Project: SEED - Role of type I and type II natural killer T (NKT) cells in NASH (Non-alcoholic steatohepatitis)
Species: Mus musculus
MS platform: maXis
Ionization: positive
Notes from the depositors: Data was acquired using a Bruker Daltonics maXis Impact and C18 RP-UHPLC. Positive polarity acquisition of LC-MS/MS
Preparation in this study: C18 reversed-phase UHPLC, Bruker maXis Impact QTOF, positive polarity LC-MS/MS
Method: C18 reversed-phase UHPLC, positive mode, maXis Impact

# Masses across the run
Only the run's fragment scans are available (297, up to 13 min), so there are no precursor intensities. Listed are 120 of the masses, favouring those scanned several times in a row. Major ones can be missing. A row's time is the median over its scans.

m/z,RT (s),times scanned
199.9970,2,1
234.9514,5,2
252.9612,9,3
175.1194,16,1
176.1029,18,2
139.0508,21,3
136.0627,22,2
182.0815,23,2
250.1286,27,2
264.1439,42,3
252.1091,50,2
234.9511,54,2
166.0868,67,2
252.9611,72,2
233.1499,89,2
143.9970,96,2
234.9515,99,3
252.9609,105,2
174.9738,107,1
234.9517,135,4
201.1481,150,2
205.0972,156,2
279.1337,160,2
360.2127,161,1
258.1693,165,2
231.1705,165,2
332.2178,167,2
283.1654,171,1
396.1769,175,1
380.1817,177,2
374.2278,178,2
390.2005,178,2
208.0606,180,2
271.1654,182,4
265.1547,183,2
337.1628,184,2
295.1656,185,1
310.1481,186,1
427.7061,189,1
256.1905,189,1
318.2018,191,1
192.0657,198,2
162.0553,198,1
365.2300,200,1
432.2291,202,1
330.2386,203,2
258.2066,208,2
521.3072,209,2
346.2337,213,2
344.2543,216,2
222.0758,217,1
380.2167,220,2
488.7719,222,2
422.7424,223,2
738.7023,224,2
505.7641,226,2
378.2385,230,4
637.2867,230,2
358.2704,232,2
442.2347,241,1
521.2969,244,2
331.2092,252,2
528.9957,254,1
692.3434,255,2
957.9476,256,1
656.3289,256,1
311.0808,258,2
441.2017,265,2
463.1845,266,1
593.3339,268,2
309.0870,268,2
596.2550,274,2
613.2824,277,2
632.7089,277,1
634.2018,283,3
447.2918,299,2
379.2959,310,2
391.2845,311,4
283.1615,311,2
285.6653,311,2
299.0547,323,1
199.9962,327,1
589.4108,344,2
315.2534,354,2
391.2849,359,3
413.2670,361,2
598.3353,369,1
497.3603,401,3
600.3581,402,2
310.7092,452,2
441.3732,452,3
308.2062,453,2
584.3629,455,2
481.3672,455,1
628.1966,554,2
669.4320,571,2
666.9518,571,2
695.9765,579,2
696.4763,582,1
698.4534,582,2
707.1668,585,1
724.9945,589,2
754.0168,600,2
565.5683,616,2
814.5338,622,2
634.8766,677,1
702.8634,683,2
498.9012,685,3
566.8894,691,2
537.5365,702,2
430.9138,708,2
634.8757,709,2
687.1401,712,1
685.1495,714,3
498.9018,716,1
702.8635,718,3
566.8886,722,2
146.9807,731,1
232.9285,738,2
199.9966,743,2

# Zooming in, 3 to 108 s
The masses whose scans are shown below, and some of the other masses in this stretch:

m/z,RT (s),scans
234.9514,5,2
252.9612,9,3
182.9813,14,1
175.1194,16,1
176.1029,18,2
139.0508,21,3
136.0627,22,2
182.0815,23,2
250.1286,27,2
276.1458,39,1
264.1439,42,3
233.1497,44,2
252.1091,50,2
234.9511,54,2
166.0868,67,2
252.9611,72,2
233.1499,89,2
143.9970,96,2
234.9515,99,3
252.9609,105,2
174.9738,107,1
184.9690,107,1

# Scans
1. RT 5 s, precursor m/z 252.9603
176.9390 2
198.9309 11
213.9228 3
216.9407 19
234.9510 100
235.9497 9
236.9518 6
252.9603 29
Reads as inorganic or metal-containing ion.

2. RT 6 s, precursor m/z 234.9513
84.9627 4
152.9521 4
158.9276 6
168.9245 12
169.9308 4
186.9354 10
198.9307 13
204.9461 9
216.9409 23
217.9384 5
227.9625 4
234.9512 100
Reads as inorganic or metal-containing ion.

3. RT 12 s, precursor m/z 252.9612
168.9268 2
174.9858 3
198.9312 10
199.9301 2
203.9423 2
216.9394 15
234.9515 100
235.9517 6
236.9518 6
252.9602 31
Reads as inorganic or metal-containing ion.

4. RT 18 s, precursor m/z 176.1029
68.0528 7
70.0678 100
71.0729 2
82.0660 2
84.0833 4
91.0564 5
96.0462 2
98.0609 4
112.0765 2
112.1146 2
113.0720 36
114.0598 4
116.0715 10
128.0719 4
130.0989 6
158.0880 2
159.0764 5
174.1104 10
Best ion formula, uncertain: C6H14N3O3+. This spectrum alone may not be enough to confirm it. Some main peaks are unassigned, so the spectrum may be mixed.

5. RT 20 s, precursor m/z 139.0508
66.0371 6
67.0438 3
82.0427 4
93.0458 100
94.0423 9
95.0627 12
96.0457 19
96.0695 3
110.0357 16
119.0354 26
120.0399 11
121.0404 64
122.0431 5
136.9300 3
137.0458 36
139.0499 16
Precursor loses H2O to 121.0404, HNCO to 96.0457, CH2O2 to 93.0458. Likely Urocanic acid, O=C(O)C=Cc1cnc[nH]1 (C6H6N2O2, [M+H]+). Class: Azoles.
Structure candidates for C6H6N2O2 [M+H]+, most likely first:
  Urocanic acid, O=C(O)C=Cc1cnc[nH]1 0.83
  2-(1H-pyrimidin-6-ylidene)acetic acid, O=C(O)C=C1C=CN=CN1 0.06
  none of these 0.11

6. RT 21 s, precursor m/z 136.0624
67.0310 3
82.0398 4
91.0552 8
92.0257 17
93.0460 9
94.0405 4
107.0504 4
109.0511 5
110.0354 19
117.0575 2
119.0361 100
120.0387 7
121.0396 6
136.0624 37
Precursor loses NH3 to 119.0361. Fragments with one fitting formula: 119.0361 C5H3N4+. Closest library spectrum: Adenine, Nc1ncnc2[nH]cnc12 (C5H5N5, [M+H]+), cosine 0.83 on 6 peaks; too weak to name it.

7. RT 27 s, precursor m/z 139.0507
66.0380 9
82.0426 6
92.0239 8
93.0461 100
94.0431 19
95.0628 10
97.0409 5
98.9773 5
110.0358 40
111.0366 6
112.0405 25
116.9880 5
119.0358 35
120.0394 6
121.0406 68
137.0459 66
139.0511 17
Precursor loses H2O to 121.0406, HCN to 112.0405, CH2O2 to 93.0461. Likely formula C6H6N2O2 ([M+H]+, ion C6H7N2O2+). A better scan would help confirm this.
Structure candidates for C6H6N2O2 [M+H]+, most likely first:
  Urocanic acid, O=C(O)C=Cc1cnc[nH]1 0.13
  Nicoxamat, O=C(NO)c1cccnc1 0.06
  2-aminonicotinic acid, Nc1ncccc1C(=O)O 0.06
  1H-1,4-diazepine-2-carboxylic acid, O=C(O)C1=CN=CC=CN1 0.03
  none of these 0.72

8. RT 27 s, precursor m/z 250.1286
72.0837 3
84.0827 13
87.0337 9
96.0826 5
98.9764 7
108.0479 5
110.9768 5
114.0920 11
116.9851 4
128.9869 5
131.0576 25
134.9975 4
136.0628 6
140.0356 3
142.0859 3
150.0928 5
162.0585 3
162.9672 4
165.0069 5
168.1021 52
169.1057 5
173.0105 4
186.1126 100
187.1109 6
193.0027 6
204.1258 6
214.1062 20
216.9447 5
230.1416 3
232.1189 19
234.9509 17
Precursor loses H2O to 232.1189, CH2O2 + H2O to 186.1126. Likely formula C10H19NO6 ([M+H]+, ion C10H20NO6+). A better scan would help confirm this.
Structure candidates for C10H19NO6 [M+H]+, most likely first:
  O=C(O)CCCCNCC(=O)C(O)C(O)CO (in silico) 0.05
  O=C(O)CCCCNCC1(O)OCC(O)C1O 0.05
  none of these 0.90

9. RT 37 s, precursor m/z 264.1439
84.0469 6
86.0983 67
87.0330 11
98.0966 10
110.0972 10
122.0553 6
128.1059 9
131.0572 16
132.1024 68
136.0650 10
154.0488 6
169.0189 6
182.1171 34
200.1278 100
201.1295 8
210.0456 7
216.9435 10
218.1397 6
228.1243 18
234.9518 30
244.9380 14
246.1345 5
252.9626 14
Precursor loses 2 H2O to 228.1243, CH2O2 + H2O to 200.1278, C5H8O4 to 132.1024. The ion is C11H22NO6+. A better scan would help confirm this.

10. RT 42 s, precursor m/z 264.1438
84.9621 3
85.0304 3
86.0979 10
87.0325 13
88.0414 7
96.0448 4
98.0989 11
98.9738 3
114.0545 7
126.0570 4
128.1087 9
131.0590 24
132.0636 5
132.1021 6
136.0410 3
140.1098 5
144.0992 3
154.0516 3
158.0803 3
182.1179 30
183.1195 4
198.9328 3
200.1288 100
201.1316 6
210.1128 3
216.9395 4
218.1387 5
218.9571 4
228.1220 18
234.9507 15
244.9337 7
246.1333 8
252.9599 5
Precursor loses CH2O2 + H2O to 200.1288. Likely formula C11H21NO6 ([M+H]+, ion C11H22NO6+). A better scan would help confirm this.

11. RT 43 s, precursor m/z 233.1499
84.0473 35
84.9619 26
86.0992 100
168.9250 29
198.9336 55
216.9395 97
The ion is C10H21N2O4+. A better scan would help confirm this. Some main peaks are unassigned, so the spectrum may be mixed.

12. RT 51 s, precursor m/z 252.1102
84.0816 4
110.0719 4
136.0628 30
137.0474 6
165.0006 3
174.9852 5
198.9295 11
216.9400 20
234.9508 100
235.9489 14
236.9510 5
Best ion formula, uncertain: C10H14N5O3+. Some main peaks are unassigned, so the spectrum may be mixed.

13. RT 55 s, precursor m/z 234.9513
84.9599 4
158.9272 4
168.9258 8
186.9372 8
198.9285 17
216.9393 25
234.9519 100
Reads as inorganic or metal-containing ion.

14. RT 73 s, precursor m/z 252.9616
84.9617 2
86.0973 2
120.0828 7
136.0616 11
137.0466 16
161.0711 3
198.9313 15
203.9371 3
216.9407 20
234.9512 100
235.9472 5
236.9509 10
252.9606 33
Reads as inorganic or metal-containing ion.

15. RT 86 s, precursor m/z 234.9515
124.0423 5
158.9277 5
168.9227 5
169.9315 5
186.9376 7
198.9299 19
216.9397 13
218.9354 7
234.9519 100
Reads as inorganic or metal-containing ion.

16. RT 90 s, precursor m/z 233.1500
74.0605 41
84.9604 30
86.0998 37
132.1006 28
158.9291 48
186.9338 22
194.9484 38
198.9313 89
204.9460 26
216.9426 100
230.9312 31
Best ion formula, uncertain: C10H21N2O4+. Some main peaks are unassigned, so the spectrum may be mixed.

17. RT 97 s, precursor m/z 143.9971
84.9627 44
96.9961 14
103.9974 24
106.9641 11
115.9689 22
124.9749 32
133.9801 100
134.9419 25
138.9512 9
Reads as inorganic or metal-containing ion.

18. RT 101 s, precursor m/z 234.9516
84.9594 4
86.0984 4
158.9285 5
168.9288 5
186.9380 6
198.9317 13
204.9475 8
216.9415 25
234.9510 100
Reads as inorganic or metal-containing ion.

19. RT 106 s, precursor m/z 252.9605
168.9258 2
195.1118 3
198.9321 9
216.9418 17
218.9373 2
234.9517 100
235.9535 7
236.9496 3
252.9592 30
Reads as inorganic or metal-containing ion.

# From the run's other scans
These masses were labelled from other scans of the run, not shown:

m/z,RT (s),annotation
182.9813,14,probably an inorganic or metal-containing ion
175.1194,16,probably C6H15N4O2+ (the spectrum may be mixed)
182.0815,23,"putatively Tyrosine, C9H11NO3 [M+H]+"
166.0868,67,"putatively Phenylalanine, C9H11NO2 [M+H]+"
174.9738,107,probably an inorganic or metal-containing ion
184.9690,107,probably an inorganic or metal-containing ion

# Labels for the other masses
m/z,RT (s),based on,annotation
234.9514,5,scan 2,probably an inorganic or metal-containing ion
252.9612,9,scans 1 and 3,probably an inorganic or metal-containing ion
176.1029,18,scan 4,tentatively C6H14N3O3+ (the spectrum may be mixed)
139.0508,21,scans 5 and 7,"likely Urocanic acid, C6H6N2O2 [M+H]+"
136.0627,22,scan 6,not assigned
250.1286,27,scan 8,probably C10H19NO6 [M+H]+
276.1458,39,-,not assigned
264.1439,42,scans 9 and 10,probably C11H21NO6 [M+H]+
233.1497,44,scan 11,probably C10H21N2O4+ (the spectrum may be mixed)
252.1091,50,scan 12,tentatively C10H14N5O3+ (the spectrum may be mixed)
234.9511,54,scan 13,probably an inorganic or metal-containing ion
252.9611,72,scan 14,probably an inorganic or metal-containing ion
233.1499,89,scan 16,tentatively C10H21N2O4+ (the spectrum may be mixed)
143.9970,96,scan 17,probably an inorganic or metal-containing ion
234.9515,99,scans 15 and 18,probably an inorganic or metal-containing ion
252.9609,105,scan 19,probably an inorganic or metal-containing ion